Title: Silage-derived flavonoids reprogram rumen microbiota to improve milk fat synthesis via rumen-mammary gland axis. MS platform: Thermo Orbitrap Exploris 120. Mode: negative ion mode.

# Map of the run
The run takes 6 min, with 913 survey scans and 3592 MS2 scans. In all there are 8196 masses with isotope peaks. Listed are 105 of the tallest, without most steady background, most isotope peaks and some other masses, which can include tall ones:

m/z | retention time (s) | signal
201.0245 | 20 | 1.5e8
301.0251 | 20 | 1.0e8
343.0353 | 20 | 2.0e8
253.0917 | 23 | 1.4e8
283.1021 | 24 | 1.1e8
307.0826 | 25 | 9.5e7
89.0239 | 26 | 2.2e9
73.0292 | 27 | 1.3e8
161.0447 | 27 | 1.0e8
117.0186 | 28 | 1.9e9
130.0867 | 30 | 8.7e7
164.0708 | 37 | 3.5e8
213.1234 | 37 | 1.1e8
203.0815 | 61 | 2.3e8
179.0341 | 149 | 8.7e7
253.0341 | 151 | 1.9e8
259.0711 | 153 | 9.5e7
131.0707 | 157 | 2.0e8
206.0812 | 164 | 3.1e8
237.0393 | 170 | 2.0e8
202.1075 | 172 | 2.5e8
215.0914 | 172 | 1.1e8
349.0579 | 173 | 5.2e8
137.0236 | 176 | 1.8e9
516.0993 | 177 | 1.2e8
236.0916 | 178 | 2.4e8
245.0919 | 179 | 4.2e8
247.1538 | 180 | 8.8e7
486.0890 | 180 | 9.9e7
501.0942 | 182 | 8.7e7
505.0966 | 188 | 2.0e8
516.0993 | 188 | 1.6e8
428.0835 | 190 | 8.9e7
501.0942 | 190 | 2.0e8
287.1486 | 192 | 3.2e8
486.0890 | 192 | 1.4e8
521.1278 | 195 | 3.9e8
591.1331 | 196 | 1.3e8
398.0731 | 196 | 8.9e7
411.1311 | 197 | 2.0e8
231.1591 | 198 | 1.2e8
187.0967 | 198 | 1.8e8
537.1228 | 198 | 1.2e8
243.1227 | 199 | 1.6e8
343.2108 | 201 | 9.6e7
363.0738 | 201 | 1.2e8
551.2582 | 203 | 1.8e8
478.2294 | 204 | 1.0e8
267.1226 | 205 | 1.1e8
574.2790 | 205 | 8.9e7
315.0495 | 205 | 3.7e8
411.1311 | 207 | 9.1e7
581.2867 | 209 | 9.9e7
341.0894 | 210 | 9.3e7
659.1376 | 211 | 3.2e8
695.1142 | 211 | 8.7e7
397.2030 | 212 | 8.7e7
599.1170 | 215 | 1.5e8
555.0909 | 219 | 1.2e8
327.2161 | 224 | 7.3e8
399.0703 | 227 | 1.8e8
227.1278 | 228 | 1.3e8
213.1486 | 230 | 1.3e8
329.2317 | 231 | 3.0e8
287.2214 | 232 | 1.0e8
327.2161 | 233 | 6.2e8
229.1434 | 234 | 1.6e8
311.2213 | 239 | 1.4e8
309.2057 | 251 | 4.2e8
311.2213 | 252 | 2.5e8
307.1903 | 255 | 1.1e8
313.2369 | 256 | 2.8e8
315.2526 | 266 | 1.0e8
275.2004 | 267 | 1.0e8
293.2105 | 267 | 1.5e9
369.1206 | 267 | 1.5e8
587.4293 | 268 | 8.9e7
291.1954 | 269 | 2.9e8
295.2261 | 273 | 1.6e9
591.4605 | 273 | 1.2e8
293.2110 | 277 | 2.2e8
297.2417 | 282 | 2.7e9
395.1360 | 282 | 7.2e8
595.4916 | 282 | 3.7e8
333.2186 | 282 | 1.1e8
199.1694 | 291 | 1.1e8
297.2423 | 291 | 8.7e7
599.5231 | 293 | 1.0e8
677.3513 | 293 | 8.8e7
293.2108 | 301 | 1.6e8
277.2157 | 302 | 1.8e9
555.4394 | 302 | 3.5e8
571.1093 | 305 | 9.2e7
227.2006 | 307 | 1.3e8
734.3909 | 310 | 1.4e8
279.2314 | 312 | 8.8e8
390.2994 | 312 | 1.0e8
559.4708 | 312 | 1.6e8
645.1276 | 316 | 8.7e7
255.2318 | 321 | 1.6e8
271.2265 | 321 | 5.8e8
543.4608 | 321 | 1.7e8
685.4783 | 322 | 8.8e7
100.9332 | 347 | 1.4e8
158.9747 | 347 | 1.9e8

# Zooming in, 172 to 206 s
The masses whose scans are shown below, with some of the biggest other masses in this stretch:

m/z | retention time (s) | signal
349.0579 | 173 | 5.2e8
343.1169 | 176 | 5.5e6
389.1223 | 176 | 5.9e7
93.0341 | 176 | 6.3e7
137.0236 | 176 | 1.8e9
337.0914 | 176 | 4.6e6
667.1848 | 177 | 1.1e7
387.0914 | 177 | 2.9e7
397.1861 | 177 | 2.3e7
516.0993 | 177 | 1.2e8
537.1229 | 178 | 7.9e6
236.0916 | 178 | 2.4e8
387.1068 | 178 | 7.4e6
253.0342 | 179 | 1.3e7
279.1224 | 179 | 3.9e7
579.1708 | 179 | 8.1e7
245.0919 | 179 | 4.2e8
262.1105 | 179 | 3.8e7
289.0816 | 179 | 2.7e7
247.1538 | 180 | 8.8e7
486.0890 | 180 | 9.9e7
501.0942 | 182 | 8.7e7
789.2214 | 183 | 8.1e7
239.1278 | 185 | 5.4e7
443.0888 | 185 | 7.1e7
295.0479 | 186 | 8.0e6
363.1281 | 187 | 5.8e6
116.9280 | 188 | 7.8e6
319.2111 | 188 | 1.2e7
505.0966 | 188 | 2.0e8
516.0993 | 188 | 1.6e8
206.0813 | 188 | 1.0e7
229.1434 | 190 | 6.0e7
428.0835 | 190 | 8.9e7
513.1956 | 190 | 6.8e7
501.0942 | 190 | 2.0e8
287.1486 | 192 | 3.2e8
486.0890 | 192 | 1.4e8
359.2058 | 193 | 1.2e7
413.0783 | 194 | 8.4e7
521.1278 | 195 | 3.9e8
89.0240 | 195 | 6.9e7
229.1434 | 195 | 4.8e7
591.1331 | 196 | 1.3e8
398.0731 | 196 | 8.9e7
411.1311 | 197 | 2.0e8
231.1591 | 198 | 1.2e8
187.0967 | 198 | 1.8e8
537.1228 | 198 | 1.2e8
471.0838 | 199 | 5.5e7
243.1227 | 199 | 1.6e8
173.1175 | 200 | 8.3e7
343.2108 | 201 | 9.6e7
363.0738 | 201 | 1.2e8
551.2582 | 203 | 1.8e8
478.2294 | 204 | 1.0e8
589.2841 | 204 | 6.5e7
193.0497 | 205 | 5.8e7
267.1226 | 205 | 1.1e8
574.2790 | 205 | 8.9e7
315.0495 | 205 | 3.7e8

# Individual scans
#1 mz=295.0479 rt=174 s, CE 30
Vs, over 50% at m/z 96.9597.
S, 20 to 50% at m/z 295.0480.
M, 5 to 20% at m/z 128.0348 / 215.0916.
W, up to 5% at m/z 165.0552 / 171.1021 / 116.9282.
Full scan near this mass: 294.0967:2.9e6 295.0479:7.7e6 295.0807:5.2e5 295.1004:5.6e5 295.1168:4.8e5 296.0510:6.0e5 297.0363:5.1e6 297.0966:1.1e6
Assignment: Ion C10H15O8S-, likely [M-H]- of C10H16O8S; structure open. (p = 0.98).
Annotated peaks:
m/z 96.9597 HO4S-
m/z 165.0552 C9H9O3-
m/z 171.1021 C9H15O3-
m/z 215.0916 C10H15O5- (SO3 lost)
m/z 295.0480 C10H15O8S- precursor

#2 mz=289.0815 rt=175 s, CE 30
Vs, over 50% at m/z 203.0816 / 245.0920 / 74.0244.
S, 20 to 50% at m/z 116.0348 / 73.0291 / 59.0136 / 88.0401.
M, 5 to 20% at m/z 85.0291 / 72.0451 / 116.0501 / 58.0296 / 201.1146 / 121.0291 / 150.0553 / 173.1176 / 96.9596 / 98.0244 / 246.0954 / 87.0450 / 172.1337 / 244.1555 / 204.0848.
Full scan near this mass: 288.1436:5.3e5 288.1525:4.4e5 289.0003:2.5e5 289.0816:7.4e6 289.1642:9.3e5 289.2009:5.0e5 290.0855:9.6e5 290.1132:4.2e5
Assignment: Ion C14H13N2O5-, likely [M-H]- of C14H14N2O5; structure open. (p = 1.00).
Annotated peaks:
m/z 58.0296 C2H4NO-
m/z 59.0136 C2H3O2-
m/z 72.0451 C3H6NO-
m/z 73.0291 C3H5O2-
m/z 74.0244 C2H4NO2-
m/z 85.0291 C4H5O2-
m/z 87.0450 C4H7O2-
m/z 88.0401 C3H6NO2-
m/z 98.0244 C4H4NO2-
m/z 116.0348 C4H6NO3-
m/z 116.0501 C8H6N-
m/z 121.0291 C7H5O2-
m/z 150.0553 C8H8NO2-
m/z 203.0816 C11H11N2O2- (C3H2O3 lost)
m/z 245.0920 C13H13N2O3- (CO2 lost)

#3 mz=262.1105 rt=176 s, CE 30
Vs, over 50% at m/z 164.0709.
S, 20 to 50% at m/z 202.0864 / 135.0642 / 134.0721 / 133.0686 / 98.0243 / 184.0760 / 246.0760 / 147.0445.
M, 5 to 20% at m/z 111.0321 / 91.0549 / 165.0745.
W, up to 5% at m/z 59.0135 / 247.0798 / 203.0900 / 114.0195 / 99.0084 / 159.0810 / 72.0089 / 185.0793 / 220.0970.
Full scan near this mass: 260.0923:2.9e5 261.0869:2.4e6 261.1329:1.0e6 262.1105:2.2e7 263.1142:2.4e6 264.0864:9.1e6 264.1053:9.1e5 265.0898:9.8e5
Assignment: Ion formula C11H20NO4S-; adduct and structure open. (p = 0.97). Class: Carboxylic acids and derivatives. This scan alone may not settle the call.
Annotated peaks:
m/z 91.0549 C7H7-
m/z 98.0243 C4H4NO2-
m/z 111.0321 C5H5NO2-•
m/z 133.0686 C6H13OS-
m/z 147.0445 C9H7O2-
m/z 164.0709 C9H10NO2-

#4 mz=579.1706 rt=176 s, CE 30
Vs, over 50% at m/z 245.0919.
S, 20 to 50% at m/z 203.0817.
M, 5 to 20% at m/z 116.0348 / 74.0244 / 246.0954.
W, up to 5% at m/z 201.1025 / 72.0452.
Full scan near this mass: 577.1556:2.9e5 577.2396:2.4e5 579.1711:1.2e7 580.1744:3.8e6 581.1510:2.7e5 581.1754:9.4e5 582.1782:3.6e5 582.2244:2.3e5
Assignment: Comes out with scan 2, and the two masses fit one molecule, C14H14N2O5, as [M-H]- there and [2M-H]- here. The ion is then C28H27N4O10-.
Annotated peaks:
m/z 74.0244 C2H4NO2-
m/z 116.0348 C4H6NO3-
m/z 203.0817 C11H11N2O2-
m/z 245.0919 C13H13N2O3-

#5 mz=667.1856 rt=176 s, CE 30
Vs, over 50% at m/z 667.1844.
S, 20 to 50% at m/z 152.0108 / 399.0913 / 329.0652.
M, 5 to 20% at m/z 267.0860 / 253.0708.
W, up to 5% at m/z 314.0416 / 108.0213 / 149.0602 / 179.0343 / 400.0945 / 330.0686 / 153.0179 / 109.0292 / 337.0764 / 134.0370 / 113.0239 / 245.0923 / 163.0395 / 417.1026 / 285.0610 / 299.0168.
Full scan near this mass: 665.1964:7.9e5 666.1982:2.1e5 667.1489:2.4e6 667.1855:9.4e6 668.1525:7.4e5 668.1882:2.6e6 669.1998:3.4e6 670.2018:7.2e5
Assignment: Ion C30H35O17-, likely [M-H]- of C30H36O17; structure open. (p = 0.93).
Annotated peaks:
m/z 108.0213 C6H4O2-•
m/z 109.0292 C6H5O2-
m/z 113.0239 C5H5O3-
m/z 149.0602 C9H9O2-
m/z 152.0108 C7H4O4-•
m/z 153.0179 C7H5O4-
m/z 179.0343 C9H7O4-
m/z 253.0708 C12H13O6-
m/z 267.0860 C13H15O6-
m/z 314.0416 C16H10O7-•
m/z 329.0652 C17H13O7-
m/z 337.0764 C12H17O11-
m/z 399.0913 C17H19O11-
m/z 667.1844 C30H35O17- precursor

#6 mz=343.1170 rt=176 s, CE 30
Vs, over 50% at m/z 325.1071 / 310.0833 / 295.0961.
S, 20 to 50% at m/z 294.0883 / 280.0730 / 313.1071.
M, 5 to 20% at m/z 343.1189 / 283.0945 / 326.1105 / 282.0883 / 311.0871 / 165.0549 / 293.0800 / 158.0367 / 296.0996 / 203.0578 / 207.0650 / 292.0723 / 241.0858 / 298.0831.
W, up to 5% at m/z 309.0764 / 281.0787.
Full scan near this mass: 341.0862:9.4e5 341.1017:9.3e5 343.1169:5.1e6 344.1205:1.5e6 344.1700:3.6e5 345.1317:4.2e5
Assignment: Ion formula C19H19O6-; adduct and structure open. (p = 1.00).
Annotated peaks:
m/z 165.0549 C9H9O3-
m/z 207.0650 C11H11O4-
m/z 241.0858 C15H13O3-
m/z 280.0730 C17H12O4-•
m/z 282.0883 C17H14O4-•
m/z 293.0800 C18H13O4-
m/z 294.0883 C18H14O4-•
m/z 295.0961 C18H15O4- (CH4O2 lost)
m/z 309.0764 C18H13O5-
m/z 310.0833 C18H14O5-•
m/z 313.1071 C18H17O5- (CH2O lost)
m/z 325.1071 C19H17O5- (H2O lost)
m/z 343.1189 C19H19O6- precursor

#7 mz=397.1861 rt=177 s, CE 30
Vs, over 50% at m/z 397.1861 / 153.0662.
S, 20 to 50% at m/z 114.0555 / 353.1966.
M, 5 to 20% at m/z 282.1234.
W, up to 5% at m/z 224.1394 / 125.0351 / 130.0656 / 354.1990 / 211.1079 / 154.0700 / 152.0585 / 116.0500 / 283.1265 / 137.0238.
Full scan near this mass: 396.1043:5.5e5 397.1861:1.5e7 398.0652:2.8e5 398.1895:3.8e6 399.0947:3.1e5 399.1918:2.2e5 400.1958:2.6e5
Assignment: Ion formula C21H25N4O4-; adduct and structure open. (p = 1.00). Class: Polypeptides.
Annotated peaks:
m/z 114.0555 C5H8NO2-
m/z 116.0500 C8H6N-
m/z 125.0351 C5H5N2O2-
m/z 130.0656 C9H8N-
m/z 153.0662 C7H9N2O2-
m/z 211.1079 C10H15N2O3-
m/z 224.1394 C11H18N3O2-
m/z 282.1234 C16H16N3O2-
m/z 353.1966 C20H25N4O2- (CO2 lost)
m/z 397.1861 C21H25N4O4- precursor

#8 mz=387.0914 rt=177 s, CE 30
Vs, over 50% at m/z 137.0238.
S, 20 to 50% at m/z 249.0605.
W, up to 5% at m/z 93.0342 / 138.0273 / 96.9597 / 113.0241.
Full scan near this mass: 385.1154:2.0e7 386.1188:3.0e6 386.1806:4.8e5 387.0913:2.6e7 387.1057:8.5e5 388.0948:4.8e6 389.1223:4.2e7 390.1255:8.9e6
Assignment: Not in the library, but it fragments like 6-(3-benzoyloxy-2-hydroxypropoxy)-3,4,5-trihydroxyoxane-2-carboxylic acid (O=C(OCC(O)COC1OC(C(=O)O)C(O)C(O)C1O)c1ccccc1) offset by +15.9949 = +O. Ion C16H19O11-, neutral C16H20O11. The scaffold is a hypothesis.
Annotated peaks:
m/z 93.0342 C6H5O-
m/z 113.0241 C5H5O3-
m/z 137.0238 C7H5O3-
m/z 249.0605 C9H13O8-

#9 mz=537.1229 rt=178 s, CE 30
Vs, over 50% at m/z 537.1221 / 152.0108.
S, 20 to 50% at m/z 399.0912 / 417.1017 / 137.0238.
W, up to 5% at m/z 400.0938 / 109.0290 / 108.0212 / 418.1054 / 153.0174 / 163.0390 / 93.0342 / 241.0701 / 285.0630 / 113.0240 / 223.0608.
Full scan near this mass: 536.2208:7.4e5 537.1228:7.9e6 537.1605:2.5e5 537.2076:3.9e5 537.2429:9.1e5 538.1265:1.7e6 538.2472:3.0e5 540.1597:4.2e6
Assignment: Ion formula C24H25O14-; adduct and structure open. (p = 0.99).
Annotated peaks:
m/z 93.0342 C6H5O-
m/z 109.0290 C6H5O2-
m/z 137.0238 C7H5O3-
m/z 152.0108 C7H4O4-•
m/z 163.0390 C9H7O3-
m/z 399.0912 C17H19O11-
m/z 417.1017 C17H21O12-
m/z 537.1221 C24H25O14- precursor

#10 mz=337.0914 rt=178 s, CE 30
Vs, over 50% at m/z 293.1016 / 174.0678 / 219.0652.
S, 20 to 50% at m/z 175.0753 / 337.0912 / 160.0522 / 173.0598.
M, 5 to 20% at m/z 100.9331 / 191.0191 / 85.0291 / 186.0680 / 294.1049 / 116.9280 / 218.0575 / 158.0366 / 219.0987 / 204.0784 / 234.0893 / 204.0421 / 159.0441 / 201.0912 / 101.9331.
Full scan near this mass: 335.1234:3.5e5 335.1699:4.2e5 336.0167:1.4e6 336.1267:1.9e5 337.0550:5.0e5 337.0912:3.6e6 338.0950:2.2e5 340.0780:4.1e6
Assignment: Ion C16H17O8-, likely [M-H]- of C16H18O8; structure open. (p = 0.98).
Annotated peaks:
m/z 85.0291 C4H5O2-
m/z 159.0441 C10H7O2-
m/z 160.0522 C10H8O2-•
m/z 173.0598 C11H9O2-
m/z 174.0678 C11H10O2-•
m/z 175.0753 C11H11O2-
m/z 186.0680 C12H10O2-•
m/z 191.0191 C6H7O7-
m/z 201.0912 C13H13O2-
m/z 218.0575 C12H10O4-•
m/z 219.0652 C12H11O4-
m/z 293.1016 C15H17O6- (CO2 lost)
m/z 337.0912 C16H17O8- precursor

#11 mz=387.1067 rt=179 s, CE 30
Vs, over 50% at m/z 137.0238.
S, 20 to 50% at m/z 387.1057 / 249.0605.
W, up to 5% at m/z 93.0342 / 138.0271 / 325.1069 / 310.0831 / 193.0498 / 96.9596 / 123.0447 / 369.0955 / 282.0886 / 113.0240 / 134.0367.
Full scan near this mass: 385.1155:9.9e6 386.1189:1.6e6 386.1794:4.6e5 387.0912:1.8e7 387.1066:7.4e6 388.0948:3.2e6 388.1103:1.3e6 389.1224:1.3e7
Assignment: Ion C20H19O8-, likely [M-H]- of C20H20O8; structure open. (p = 0.95).
Candidates for C20H20O8 [M-H]-, with the chance of each:
COc1cc(C2OC(O)C3C(c4ccc(O)c(OC)c4)OC(=O)C23)ccc1O, p=0.19
not listed, p=0.81
Annotated peaks:
m/z 93.0342 C6H5O-
m/z 137.0238 C7H5O3-
m/z 249.0605 C9H13O8-
m/z 325.1069 C19H17O5- (CH2O3 lost)
m/z 387.1057 C20H19O8- precursor

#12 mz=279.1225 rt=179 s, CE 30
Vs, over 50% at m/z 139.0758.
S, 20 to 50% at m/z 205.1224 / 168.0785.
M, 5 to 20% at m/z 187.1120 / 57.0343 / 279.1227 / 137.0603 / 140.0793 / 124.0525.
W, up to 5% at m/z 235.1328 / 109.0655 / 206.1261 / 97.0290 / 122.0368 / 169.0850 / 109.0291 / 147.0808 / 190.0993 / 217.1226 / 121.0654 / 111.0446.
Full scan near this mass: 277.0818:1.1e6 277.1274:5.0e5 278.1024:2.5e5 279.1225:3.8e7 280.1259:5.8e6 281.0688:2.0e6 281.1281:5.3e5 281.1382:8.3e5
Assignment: Ion C15H19O5-, likely [M-H]- of C15H20O5; structure open. (p = 1.00).
Candidates for C15H20O5 [M-H]-, with the chance of each:
Phaseic acid, CC(C=CC1(O)C2(C)COC1(C)CC(=O)C2)=CC(=O)O, p=0.27
CC(C=CC12OCC1(O)CC(=O)CC2(C)C)=CC(=O)O, p=0.04
not listed, p=0.69
Annotated peaks:
m/z 57.0343 C3H5O-
m/z 109.0655 C7H9O-
m/z 137.0603 C8H9O2-
m/z 139.0758 C8H11O2-
m/z 168.0785 C9H12O3-•
m/z 187.1120 C13H15O- (C2H4O4 lost)
m/z 205.1224 C13H17O2- (C2H2O3 lost)
m/z 235.1328 C14H19O3- (CO2 lost)
m/z 279.1227 C15H19O5- precursor

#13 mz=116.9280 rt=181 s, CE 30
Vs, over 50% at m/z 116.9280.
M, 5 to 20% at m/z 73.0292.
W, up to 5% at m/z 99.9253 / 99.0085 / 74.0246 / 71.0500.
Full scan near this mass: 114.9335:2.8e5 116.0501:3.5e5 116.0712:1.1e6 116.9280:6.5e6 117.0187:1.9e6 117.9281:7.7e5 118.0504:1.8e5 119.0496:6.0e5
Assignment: Unassigned.

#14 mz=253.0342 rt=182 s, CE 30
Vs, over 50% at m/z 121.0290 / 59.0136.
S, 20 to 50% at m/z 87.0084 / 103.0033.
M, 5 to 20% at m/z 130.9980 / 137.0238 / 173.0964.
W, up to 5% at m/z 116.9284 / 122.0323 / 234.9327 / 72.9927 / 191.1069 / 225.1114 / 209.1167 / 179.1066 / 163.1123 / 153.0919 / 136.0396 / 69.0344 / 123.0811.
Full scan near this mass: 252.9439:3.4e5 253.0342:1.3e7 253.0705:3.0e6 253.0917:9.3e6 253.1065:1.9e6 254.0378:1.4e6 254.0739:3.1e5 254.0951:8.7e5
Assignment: [M-H]- of C11H10O7; best candidate, uncertain: Benzoyl meso-tartaric acid, O=C(OC(C(=O)O)C(O)C(=O)O)c1ccccc1. (p = 0.65) Class: Benzene and substituted derivatives. The spectrum may be mixed.
Candidates for C11H10O7 [M-H]-, with the chance of each:
Benzoyl meso-tartaric acid, O=C(OC(C(=O)O)C(O)C(=O)O)c1ccccc1, p=0.65
4-benzoyloxy-2,3-dihydroxy-4-oxobutanoic acid, O=C(OC(=O)C(O)C(O)C(=O)O)c1ccccc1, p=0.08
not listed, p=0.27
Annotated peaks:
m/z 59.0136 C2H3O2-
m/z 87.0084 C3H3O3-
m/z 103.0033 C3H3O4-
m/z 121.0290 C7H5O2-
m/z 130.9980 C4H3O5-
m/z 137.0238 C7H5O3-

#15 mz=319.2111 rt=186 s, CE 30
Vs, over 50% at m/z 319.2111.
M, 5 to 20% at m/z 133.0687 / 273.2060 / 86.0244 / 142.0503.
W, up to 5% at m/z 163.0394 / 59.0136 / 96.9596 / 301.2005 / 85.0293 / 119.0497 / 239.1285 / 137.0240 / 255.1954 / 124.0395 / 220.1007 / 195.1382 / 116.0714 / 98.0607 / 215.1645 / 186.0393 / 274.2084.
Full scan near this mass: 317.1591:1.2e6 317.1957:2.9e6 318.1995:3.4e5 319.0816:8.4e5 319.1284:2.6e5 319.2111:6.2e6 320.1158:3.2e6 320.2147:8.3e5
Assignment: Ion formula C16H31O6-; adduct and structure open.

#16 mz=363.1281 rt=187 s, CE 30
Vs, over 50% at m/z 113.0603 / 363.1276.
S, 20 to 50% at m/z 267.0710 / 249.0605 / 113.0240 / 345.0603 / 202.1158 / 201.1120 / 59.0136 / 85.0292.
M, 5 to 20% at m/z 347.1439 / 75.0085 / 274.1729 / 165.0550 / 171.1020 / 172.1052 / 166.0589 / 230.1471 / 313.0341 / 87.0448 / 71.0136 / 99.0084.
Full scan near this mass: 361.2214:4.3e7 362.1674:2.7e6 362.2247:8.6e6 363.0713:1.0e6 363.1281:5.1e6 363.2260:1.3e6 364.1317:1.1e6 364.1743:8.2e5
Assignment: Best ion formula, uncertain: C15H23O10-. (p = 0.83).
Annotated peaks:
m/z 59.0136 C2H3O2-
m/z 71.0136 C3H3O2-
m/z 75.0085 C2H3O3-
m/z 85.0292 C4H5O2-
m/z 87.0448 C4H7O2-
m/z 99.0084 C4H3O3-
m/z 113.0240 C5H5O3-
m/z 113.0603 C6H9O2-
m/z 165.0550 C9H9O3-
m/z 171.1020 C9H15O3-
m/z 201.1120 C10H17O4-
m/z 249.0605 C9H13O8-
m/z 267.0710 C9H15O9- (C6H8O lost)
m/z 363.1276 C15H23O10- precursor

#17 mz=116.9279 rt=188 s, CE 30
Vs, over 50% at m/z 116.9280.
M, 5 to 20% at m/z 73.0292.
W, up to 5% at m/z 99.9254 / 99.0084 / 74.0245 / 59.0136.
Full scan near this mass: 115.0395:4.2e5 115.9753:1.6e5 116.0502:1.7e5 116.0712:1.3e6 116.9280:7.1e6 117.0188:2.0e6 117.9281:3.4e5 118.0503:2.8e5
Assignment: No annotation.

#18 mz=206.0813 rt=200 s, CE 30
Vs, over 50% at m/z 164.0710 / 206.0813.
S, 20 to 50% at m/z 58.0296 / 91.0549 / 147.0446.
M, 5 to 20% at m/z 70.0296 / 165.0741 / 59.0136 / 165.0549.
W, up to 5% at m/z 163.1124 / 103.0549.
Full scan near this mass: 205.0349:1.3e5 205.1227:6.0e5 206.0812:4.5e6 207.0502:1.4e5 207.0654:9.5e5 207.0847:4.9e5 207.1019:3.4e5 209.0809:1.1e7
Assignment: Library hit: N-acetylphenylalanine; C11H13NO3; [M-H]-; c1cccc(CC(NC(C)=O)C(=O)O)c1. (Organic acids and derivatives > Carboxylic acids and derivatives).
Annotated peaks:
m/z 58.0296 C2H4NO-
m/z 70.0296 C3H4NO-
m/z 91.0549 C7H7- (*Cc1ccccc1)
m/z 147.0446 C9H7O2- (*C(Cc1ccccc1)C(=O)O)
m/z 164.0710 C9H10NO2- (C2H2O lost)
m/z 206.0813 C11H12NO3- precursor

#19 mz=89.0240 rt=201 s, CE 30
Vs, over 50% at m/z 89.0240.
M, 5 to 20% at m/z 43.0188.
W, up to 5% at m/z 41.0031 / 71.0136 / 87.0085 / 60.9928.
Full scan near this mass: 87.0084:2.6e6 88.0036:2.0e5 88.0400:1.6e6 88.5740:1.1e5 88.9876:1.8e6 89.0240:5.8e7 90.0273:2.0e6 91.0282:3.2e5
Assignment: Ion formula C3H5O3-; adduct and structure open. (p = 1.00).
Annotated peaks:
m/z 41.0031 C2HO- (CH4O2 lost)
m/z 43.0188 C2H3O- (CH2O2 lost)
m/z 71.0136 C3H3O2- (H2O lost)
m/z 89.0240 C3H5O3- precursor

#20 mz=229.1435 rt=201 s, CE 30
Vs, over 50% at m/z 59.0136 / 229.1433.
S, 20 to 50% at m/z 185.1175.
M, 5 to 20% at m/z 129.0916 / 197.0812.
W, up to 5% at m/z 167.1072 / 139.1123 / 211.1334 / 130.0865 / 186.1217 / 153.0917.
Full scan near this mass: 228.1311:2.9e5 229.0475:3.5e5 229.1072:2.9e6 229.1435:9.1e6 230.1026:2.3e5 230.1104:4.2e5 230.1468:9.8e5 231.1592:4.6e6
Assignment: Ion formula C12H21O4-; adduct and structure open. (p = 1.00).
Annotated peaks:
m/z 59.0136 C2H3O2-
m/z 129.0916 C7H13O2-
m/z 167.1072 C10H15O2- (C2H6O2 lost)
m/z 185.1175 C10H17O3- (C2H4O lost)
m/z 229.1433 C12H21O4- precursor

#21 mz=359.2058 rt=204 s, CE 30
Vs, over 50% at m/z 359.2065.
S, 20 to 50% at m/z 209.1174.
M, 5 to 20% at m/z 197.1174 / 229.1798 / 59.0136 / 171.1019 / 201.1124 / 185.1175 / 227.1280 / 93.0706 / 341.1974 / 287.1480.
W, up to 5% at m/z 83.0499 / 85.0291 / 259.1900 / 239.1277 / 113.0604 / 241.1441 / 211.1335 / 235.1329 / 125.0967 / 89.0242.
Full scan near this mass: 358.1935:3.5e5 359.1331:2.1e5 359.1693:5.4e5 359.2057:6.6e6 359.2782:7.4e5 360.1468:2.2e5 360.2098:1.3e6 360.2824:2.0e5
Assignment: Ion formula C18H31O7-; adduct and structure open. (p = 0.99).
Annotated peaks:
m/z 59.0136 C2H3O2-
m/z 83.0499 C5H7O-
m/z 85.0291 C4H5O2-
m/z 89.0242 C3H5O3-
m/z 93.0706 C7H9-
m/z 113.0604 C6H9O2-
m/z 125.0967 C8H13O-
m/z 171.1019 C9H15O3-
m/z 185.1175 C10H17O3-
m/z 197.1174 C11H17O3-
m/z 201.1124 C10H17O4-
m/z 209.1174 C12H17O3-
m/z 211.1335 C12H19O3-
m/z 227.1280 C12H19O4-
m/z 229.1798 C13H25O3-
m/z 239.1277 C13H19O4-
m/z 241.1441 C13H21O4-
m/z 259.1900 C14H27O4-
m/z 287.1480 C14H23O6- (C4H8O lost)
m/z 359.2065 C18H31O7- precursor

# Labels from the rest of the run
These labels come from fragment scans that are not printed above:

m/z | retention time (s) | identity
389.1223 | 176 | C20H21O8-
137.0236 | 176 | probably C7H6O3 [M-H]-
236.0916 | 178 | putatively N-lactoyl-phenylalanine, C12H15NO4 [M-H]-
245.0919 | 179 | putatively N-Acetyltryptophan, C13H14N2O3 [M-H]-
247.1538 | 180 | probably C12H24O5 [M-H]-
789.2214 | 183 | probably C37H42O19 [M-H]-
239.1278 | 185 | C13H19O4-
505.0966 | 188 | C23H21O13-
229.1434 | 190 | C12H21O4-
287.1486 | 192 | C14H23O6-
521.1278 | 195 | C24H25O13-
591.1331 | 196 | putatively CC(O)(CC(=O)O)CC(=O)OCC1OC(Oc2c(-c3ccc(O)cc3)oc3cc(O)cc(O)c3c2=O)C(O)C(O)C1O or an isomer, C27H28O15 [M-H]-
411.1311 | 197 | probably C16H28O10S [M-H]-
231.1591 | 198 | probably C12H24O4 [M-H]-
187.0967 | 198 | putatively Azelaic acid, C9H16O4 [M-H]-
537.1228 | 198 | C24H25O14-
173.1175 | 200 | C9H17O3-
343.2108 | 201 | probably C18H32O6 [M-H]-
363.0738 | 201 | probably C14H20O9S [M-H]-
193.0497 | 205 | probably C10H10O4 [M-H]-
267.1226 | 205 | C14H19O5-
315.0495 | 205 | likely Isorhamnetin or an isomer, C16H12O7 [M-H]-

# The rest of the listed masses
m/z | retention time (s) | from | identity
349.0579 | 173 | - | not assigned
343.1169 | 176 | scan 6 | C19H19O6-
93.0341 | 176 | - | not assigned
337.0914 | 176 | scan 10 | probably C16H18O8 [M-H]-
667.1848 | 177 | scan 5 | probably C30H36O17 [M-H]-
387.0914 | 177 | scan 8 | C16H19O11-
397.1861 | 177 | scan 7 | C21H25N4O4-
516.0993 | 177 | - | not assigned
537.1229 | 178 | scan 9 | C24H25O14-
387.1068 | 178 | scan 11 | probably C20H20O8 [M-H]-
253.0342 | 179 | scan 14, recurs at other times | tentatively Benzoyl meso-tartaric acid, C11H10O7 [M-H]- (the spectrum may be mixed) (perhaps background, or a peak's tail)
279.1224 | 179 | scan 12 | probably C15H20O5 [M-H]-
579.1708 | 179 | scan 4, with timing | probably [2M-H]- of the molecule that gives 289.0816 (C14H14N2O5)
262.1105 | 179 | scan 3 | probably C11H20NO4S-
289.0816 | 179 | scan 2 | probably C14H14N2O5 [M-H]-
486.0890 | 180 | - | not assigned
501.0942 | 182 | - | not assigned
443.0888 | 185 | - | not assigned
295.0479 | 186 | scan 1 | probably C10H16O8S [M-H]-
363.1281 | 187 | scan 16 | tentatively C15H23O10-
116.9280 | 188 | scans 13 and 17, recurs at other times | not assigned (perhaps background, or a peak's tail)
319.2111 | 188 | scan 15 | probably C16H31O6-
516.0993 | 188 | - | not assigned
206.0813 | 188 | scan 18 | putatively N-acetylphenylalanine, C11H13NO3 [M-H]-
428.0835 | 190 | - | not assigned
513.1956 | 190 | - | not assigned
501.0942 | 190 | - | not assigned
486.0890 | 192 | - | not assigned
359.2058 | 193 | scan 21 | C18H31O7-
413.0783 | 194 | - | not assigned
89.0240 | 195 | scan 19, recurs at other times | C3H5O3- (perhaps background, or a peak's tail)
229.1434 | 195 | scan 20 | C12H21O4-
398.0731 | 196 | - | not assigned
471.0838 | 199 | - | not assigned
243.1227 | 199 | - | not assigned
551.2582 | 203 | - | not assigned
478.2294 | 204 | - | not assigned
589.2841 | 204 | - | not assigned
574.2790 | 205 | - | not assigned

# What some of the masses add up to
- At 179 s, 2 masses probably come from one molecule, C14H14N2O5: 289.0816 [M-H]- and 579.1708 [2M-H]-.